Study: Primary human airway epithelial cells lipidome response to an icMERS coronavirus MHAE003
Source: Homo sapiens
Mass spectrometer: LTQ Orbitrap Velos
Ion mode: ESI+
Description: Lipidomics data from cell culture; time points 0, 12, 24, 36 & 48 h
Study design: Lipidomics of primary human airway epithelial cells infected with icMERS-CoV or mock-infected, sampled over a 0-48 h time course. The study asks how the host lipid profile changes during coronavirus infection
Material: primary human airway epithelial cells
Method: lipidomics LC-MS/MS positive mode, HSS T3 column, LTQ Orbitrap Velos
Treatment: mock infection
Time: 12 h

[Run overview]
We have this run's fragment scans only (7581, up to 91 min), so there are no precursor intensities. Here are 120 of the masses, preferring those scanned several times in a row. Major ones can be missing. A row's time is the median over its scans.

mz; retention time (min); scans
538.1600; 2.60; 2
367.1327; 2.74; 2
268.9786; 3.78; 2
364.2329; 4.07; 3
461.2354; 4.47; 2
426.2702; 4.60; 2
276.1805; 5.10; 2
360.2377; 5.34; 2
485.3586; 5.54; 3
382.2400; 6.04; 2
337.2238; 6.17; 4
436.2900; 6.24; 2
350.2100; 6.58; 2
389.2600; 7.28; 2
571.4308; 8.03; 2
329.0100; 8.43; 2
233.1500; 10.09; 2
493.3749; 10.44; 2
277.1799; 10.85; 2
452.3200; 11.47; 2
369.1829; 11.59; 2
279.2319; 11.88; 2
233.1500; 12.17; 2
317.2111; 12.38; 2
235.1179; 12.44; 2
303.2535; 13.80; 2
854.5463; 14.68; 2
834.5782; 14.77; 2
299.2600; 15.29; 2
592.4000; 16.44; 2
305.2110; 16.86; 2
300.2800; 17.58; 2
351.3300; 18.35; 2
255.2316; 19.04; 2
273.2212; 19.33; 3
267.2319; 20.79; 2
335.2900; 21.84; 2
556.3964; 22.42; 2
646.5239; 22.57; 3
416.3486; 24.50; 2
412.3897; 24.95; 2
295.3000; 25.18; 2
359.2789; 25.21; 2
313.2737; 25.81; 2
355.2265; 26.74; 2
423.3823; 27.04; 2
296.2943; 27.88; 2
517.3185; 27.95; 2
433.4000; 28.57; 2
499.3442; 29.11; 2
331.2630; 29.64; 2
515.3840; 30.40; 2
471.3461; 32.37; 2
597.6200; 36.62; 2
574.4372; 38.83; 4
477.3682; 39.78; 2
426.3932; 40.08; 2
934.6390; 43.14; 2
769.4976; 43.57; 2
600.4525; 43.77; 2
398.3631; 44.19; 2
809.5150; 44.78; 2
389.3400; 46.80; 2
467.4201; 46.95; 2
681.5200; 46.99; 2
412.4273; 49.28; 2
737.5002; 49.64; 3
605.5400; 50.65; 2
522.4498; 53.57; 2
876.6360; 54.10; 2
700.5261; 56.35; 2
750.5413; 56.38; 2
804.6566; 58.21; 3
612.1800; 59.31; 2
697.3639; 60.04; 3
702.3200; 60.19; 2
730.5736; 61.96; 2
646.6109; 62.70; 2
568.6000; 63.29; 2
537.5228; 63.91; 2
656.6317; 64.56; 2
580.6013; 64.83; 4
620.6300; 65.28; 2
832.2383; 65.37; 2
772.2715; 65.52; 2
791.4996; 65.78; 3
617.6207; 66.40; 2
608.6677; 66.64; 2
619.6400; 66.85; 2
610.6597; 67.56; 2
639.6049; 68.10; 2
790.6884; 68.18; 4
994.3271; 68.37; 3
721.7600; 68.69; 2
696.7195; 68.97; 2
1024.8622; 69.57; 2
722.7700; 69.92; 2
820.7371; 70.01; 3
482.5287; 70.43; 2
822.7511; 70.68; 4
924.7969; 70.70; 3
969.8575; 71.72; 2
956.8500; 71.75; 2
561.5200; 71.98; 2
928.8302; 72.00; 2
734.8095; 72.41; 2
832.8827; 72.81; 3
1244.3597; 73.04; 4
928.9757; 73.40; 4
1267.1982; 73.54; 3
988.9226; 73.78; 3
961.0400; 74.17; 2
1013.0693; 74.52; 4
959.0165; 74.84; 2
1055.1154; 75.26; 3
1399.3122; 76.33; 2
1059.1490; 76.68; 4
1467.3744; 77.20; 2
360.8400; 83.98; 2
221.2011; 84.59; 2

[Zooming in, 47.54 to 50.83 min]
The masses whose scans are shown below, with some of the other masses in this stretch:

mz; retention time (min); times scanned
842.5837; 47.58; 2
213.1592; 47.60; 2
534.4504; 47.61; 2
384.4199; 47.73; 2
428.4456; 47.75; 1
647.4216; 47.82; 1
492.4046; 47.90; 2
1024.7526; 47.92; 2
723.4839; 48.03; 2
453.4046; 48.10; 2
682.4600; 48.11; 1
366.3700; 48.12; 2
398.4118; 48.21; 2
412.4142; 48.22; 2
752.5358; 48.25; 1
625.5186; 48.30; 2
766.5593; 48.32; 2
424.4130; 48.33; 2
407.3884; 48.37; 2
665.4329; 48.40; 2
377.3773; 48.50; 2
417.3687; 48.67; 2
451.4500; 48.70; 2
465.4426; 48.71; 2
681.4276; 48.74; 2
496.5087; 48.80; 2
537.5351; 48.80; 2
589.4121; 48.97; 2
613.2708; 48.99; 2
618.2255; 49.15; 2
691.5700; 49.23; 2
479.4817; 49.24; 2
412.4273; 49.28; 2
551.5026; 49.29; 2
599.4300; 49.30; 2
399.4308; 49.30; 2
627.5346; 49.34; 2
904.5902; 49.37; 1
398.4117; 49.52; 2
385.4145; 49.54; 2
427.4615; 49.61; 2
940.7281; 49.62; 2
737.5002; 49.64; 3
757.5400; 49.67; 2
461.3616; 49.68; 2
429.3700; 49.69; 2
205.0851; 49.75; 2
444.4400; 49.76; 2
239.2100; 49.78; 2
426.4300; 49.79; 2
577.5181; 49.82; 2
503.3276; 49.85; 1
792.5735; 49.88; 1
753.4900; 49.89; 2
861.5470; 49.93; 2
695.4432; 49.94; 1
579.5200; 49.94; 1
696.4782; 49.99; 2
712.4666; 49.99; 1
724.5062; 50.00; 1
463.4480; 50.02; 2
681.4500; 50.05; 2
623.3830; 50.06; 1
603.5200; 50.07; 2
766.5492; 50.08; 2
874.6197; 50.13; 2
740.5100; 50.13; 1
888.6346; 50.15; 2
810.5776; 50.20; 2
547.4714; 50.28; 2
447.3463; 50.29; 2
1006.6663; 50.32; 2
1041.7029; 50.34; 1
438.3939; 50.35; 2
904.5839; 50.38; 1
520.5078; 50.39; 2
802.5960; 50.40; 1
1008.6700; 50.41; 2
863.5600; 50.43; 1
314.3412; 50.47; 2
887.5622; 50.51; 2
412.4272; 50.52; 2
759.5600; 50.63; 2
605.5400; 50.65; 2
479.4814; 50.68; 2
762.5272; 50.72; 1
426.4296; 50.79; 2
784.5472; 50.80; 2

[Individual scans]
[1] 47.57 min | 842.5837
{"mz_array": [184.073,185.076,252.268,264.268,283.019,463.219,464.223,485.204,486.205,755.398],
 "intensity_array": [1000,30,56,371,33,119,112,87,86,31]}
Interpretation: Tentative composition C46H85NO10P+. This scan alone may not settle the call.
Fragment ions:
184.073 = C5H15NO4P+
252.268 = C17H34N+
264.268 = C18H34N+

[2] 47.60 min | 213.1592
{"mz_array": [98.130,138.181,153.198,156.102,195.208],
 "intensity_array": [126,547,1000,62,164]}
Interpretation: Composition C11H21N2O2+; not identified further. This scan alone may not settle the call. Some main peaks are unassigned, so the spectrum may be mixed.

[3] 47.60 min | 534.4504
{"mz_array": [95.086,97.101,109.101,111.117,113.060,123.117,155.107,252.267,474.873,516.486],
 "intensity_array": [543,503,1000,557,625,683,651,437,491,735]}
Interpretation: Tentative composition C33H60NO4+.
Fragment ions:
95.086 = C7H11+
97.101 = C7H13+
109.101 = C8H13+
111.117 = C8H15+
113.060 = C6H9O2+
123.117 = C9H15+
155.107 = C9H15O2+

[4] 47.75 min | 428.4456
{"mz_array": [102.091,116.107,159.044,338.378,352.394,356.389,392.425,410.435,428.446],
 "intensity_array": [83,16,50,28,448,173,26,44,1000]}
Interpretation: Composition C27H58NO2+; not identified further.
Fragment ions:
102.091 = C5H12NO+
338.378 = C23H48N+ loss of C4H10O2
352.394 = C24H50N+ loss of C3H8O2
356.389 = C23H50NO+ loss of C4H8O
392.425 = C27H54N+ loss of 2 H2O
410.435 = C27H56NO+ loss of H2O
428.446 = C27H58NO2+ precursor

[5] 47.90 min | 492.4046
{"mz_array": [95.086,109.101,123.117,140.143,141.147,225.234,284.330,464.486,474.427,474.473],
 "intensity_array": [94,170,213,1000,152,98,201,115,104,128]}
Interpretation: Tentative composition C30H54NO4+.
Fragment ions:
95.086 = C7H11+
109.101 = C8H13+
123.117 = C9H15+
140.143 = C9H18N+
284.330 = C19H42N+

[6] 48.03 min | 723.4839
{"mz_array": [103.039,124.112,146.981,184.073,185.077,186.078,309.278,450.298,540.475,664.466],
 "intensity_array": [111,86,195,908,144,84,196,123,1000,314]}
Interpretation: Fragments with one fitting formula: 124.112 C8H14N+, 103.039 C4H7O3+. No confident formula. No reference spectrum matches.

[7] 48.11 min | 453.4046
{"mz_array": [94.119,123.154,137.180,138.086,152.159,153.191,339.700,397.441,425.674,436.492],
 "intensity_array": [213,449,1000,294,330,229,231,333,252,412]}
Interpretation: Composition C27H53N2O3+; not identified further. This scan alone may not settle the call. Some main peaks are unassigned, so the spectrum may be mixed.

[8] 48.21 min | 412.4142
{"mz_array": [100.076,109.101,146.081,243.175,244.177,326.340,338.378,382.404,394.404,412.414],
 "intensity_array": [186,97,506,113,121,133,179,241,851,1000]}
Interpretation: Likely formula C26H53NO2 ([M+H]+, ion C26H54NO2+).
Fragment ions:
100.076 = C5H10NO+
109.101 = C8H13+
326.340 = C21H44NO+ loss of C5H10O
338.378 = C23H48N+ loss of C3H6O2
382.404 = C25H52NO+ loss of CH2O
394.404 = C26H52NO+ loss of H2O
412.414 = C26H54NO2+ precursor

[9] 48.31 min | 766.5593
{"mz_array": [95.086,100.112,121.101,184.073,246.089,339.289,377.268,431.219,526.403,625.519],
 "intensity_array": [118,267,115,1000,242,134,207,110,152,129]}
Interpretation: Tentative composition C40H81NO10P+. This scan alone may not settle the call.
Fragment ions:
95.086 = C7H11+
121.101 = C9H13+
184.073 = C5H15NO4P+
246.089 = C10H17NO4P+
339.289 = C21H39O3+
377.268 = C23H37O4+
625.519 = C34H74O7P+

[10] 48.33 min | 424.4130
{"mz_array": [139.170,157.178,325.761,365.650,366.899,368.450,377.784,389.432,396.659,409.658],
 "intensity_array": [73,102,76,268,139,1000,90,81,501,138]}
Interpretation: Tentative composition C27H54NO2+. This scan alone may not settle the call. Some main peaks are unassigned, so the spectrum may be mixed.

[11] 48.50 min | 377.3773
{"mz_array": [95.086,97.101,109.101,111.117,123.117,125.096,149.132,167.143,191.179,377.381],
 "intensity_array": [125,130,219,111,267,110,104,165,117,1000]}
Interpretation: Tentative composition C26H49O+.
Fragment ions:
95.086 = C7H11+
97.101 = C7H13+
109.101 = C8H13+
111.117 = C8H15+
123.117 = C9H15+
125.096 = C8H13O+
149.132 = C11H17+
167.143 = C11H19O+
191.179 = C14H23+
377.381 = C26H49O+ precursor

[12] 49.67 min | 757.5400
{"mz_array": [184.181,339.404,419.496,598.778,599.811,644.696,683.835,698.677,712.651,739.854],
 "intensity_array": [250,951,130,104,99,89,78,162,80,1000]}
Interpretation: Tentative composition C42H78O9P+. This scan alone may not settle the call. Some main peaks are unassigned, so the spectrum may be mixed.

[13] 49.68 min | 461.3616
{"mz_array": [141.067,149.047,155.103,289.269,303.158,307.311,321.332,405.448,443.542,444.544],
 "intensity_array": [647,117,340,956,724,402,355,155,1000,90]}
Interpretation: Tentative composition C29H49O4+. This scan alone may not settle the call. Some main peaks are unassigned, so the spectrum may be mixed.

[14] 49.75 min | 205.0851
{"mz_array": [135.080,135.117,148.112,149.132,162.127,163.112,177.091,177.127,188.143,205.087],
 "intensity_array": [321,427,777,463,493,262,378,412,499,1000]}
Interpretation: Tentative composition C12H13O3+. This spectrum alone may not be enough to confirm it.

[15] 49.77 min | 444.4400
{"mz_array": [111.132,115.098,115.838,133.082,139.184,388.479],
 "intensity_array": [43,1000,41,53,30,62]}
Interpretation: Tentative composition C27H58NO3+. This scan alone may not settle the call.

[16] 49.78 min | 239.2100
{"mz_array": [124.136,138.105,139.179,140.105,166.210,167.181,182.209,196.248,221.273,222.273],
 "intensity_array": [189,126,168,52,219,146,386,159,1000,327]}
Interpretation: Composition C14H27N2O+; not identified further. This scan alone may not settle the call. Some main peaks are unassigned, so the spectrum may be mixed.

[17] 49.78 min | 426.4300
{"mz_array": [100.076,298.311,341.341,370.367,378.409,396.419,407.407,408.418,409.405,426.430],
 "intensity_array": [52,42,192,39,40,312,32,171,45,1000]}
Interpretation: Tentatively the lipid SPB 27:1;O2 (C27H55NO2, [M+H]+).
Fragment ions:
100.076 = C5H10NO+
298.311 = C19H40NO+
341.341 = C22H45O2+ loss of C5H11N
370.367 = C23H48NO2+ loss of C4H8
378.409 = C26H52N+ loss of CH4O2
396.419 = C26H54NO+ loss of CH2O
408.418 = C27H54NO+ loss of H2O
409.405 = C27H53O2+ loss of NH3
426.430 = C27H56NO2+ precursor

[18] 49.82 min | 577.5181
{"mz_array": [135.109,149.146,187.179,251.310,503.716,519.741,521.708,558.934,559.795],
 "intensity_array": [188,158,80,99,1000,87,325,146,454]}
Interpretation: Composition C37H69O4+; not identified further. This scan alone may not settle the call.

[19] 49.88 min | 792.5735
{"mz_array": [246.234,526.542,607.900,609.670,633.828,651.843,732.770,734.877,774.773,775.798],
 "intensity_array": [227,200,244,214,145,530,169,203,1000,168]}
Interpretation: Tentative composition C42H83NO10P+. Some main peaks are unassigned, so the spectrum may be mixed.

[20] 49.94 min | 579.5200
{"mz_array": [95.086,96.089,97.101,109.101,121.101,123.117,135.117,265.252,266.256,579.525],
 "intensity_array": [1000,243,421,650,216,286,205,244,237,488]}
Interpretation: Fragments with one fitting formula: 135.117 C10H15+, 123.117 C9H15+, 121.101 C9H13+, 109.101 C8H13+, 97.101 C7H13+, 95.086 C7H11+. No confident formula. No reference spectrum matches.

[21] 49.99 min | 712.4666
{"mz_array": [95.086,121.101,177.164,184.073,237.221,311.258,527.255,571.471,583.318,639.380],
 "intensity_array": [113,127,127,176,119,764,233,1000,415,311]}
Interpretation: Fragments with one fitting formula: 121.101 C9H13+, 95.086 C7H11+. Candidate ion formulas, none certain: C44H62N3O5+ 0.11; C42H67NO6P+ 0.09. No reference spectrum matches.

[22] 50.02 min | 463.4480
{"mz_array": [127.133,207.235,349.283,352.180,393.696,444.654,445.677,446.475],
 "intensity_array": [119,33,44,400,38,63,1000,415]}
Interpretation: Tentative composition C27H55N6+. This scan alone may not settle the call.

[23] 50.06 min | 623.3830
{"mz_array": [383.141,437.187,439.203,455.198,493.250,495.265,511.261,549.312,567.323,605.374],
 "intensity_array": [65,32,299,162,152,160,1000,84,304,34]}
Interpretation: Neutral losses: C4H8 to 567.323. Candidate ion formulas, none certain: C45H51O2+ 0.26; C40H51N2O4+ 0.19. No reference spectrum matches.

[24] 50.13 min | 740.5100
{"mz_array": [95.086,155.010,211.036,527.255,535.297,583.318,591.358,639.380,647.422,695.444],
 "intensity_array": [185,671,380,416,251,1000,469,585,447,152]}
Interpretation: Fragments with one fitting formula: 95.086 C7H11+. No confident formula. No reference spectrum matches.

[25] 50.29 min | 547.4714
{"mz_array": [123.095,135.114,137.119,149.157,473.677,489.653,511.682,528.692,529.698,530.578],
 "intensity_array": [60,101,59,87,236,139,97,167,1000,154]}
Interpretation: Composition C35H63O4+; not identified further. This scan alone may not settle the call.

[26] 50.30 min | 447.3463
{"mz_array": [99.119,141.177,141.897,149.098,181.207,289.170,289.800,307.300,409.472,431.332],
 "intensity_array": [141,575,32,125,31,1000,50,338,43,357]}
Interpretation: Tentative composition C28H47O4+. Some main peaks are unassigned, so the spectrum may be mixed.

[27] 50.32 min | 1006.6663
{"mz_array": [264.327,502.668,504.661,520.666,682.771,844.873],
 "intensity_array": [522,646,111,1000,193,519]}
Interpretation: Composition C52H96NO17+; not identified further. This scan alone may not settle the call. Some main peaks are unassigned, so the spectrum may be mixed.

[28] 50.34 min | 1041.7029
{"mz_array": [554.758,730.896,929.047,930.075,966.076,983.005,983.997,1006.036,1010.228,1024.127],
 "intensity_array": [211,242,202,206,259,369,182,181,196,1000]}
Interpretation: Tentative composition C52H101N2O18+. This ion alone may not settle the call. Some main peaks are unassigned, so the spectrum may be mixed.

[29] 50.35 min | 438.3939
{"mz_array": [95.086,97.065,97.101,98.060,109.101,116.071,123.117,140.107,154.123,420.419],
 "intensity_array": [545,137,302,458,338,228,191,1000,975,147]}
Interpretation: Likely formula C27H51NO3 ([M+H]+, ion C27H52NO3+). Likely class: Fatty Acyls.
Candidates for C27H51NO3 [M+H]+, with the chance of each:
CCCCCCCCCCCCCCCCCC(=O)ON1C(C)(C)CC(=O)CC1(C)C (in silico) (0.17)
none of these (0.83)
Fragment ions:
95.086 = C7H11+
97.065 = C6H9O+
97.101 = C7H13+
98.060 = C5H8NO+
109.101 = C8H13+
116.071 = C5H10NO2+
123.117 = C9H15+
140.107 = C8H14NO+
154.123 = C9H16NO+

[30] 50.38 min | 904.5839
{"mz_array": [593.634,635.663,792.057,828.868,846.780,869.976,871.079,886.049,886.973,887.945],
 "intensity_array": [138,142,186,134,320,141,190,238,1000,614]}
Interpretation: Tentative composition C47H87NO13P+. This ion alone may not settle the call. Some main peaks are unassigned, so the spectrum may be mixed.

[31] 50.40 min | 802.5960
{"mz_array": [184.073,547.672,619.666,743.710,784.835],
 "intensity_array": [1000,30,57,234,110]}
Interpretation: Likely formula C44H84NO9P ([M+H]+, ion C44H85NO9P+). Likely class: Glycerophospholipids.
Fragment ions:
184.073 = C5H15NO4P+

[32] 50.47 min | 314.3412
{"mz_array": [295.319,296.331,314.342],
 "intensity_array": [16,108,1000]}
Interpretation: Composition C20H44NO+; not identified further.
Fragment ions:
296.331 = C20H42N+ loss of H2O
314.342 = C20H44NO+ precursor

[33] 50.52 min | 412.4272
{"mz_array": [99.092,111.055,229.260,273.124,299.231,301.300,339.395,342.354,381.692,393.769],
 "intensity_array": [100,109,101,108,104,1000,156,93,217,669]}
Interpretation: Fragments with one fitting formula: 111.055 C5H7N2O+, 99.092 C5H11N2+. No confident formula. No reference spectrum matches.

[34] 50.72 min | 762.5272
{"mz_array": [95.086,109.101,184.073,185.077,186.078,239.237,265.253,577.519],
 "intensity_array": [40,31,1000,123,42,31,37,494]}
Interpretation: Fragments are those of a phosphatidylserine. Mass fits PS 34:1, C40H76NO10P, as [M+H]+.
Fragment ions:
577.519 = C37H69O4+

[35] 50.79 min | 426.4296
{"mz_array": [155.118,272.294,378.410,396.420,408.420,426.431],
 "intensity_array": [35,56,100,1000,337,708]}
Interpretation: Likely formula C27H55NO2 ([M+H]+, ion C27H56NO2+).
Fragment ions:
272.294 = C17H38NO+
378.410 = C26H52N+ loss of CH4O2
396.420 = C26H54NO+ loss of CH2O
408.420 = C27H54NO+ loss of H2O
426.431 = C27H56NO2+ precursor

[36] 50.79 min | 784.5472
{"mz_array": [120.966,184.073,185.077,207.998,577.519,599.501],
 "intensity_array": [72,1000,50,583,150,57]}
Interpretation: Likely formula C43H78NO9P ([M+H]+, ion C43H79NO9P+). Likely class: Glycerophospholipids.
Fragment ions:
184.073 = C5H15NO4P+
577.519 = C37H69O4+
599.501 = C39H67O4+

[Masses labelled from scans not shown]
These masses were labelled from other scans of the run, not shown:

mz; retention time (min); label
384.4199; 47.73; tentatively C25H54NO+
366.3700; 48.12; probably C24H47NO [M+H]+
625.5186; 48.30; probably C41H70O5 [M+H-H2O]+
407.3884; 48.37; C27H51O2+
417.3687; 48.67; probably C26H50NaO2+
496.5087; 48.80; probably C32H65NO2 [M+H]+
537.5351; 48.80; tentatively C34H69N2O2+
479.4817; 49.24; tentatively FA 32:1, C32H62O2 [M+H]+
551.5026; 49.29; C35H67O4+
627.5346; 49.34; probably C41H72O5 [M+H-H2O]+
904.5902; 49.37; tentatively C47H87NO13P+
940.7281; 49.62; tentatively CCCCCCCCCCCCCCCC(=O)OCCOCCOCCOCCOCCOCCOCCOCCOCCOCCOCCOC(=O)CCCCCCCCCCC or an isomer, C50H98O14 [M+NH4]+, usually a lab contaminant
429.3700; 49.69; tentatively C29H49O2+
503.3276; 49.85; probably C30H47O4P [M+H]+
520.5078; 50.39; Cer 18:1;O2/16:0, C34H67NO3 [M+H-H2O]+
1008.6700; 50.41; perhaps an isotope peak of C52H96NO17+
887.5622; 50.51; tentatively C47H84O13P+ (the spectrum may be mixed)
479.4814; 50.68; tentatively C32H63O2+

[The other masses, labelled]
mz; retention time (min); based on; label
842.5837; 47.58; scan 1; tentatively C46H85NO10P+
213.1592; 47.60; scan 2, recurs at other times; probably C11H21N2O2+ (the spectrum may be mixed) (perhaps background, or a peak's tail)
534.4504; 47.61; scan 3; tentatively C33H60NO4+
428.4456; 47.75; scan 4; C27H58NO2+
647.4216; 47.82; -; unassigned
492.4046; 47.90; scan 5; tentatively C30H54NO4+
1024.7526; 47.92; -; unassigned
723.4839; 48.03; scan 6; unassigned
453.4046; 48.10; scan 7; probably C27H53N2O3+ (the spectrum may be mixed)
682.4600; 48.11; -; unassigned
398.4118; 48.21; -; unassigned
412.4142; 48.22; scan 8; probably C26H53NO2 [M+H]+
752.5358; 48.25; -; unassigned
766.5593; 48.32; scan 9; tentatively C40H81NO10P+
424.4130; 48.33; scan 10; tentatively C27H54NO2+ (the spectrum may be mixed)
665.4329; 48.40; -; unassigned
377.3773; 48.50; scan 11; tentatively C26H49O+
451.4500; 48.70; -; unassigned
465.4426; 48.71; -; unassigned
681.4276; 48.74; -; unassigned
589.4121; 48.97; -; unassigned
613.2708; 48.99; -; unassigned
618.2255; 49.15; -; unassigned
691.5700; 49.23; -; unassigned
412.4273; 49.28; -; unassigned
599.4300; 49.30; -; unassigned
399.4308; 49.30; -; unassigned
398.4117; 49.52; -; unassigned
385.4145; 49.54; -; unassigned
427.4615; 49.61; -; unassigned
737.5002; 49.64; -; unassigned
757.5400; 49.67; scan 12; tentatively C42H78O9P+ (the spectrum may be mixed)
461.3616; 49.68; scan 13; tentatively C29H49O4+ (the spectrum may be mixed)
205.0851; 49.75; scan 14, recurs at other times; tentatively C12H13O3+ (perhaps background, or a peak's tail)
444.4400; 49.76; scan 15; tentatively C27H58NO3+
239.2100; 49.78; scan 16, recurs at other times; probably C14H27N2O+ (the spectrum may be mixed) (perhaps background, or a peak's tail)
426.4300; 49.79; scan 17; tentatively SPB 27:1;O2, C27H55NO2 [M+H]+
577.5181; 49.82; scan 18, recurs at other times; probably C37H69O4+ (perhaps background, or a peak's tail)
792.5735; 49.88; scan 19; tentatively C42H83NO10P+ (the spectrum may be mixed)
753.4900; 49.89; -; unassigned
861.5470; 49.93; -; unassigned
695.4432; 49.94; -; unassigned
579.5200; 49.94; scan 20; unassigned
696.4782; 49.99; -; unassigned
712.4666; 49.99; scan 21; unassigned
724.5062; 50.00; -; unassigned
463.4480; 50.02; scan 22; tentatively C27H55N6+
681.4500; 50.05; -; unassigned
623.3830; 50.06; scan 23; unassigned
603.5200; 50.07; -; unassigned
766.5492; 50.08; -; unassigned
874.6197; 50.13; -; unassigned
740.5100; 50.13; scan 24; unassigned
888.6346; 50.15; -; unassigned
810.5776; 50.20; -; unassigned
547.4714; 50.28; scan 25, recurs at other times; probably C35H63O4+ (perhaps background, or a peak's tail)
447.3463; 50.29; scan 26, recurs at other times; tentatively C28H47O4+ (the spectrum may be mixed) (perhaps background, or a peak's tail)
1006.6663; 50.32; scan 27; probably C52H96NO17+ (the spectrum may be mixed)
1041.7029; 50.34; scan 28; tentatively C52H101N2O18+ (the spectrum may be mixed)
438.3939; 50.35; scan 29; probably C27H51NO3 [M+H]+
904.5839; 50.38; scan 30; tentatively C47H87NO13P+ (the spectrum may be mixed)
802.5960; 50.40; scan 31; probably C44H84NO9P [M+H]+
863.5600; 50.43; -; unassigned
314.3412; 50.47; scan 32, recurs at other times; C20H44NO+ (perhaps background, or a peak's tail)
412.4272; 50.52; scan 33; unassigned
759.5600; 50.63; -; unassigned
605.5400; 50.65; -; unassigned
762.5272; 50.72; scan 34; PS 34:1, C40H76NO10P [M+H]+
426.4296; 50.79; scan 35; probably C27H55NO2 [M+H]+
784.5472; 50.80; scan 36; probably C43H78NO9P [M+H]+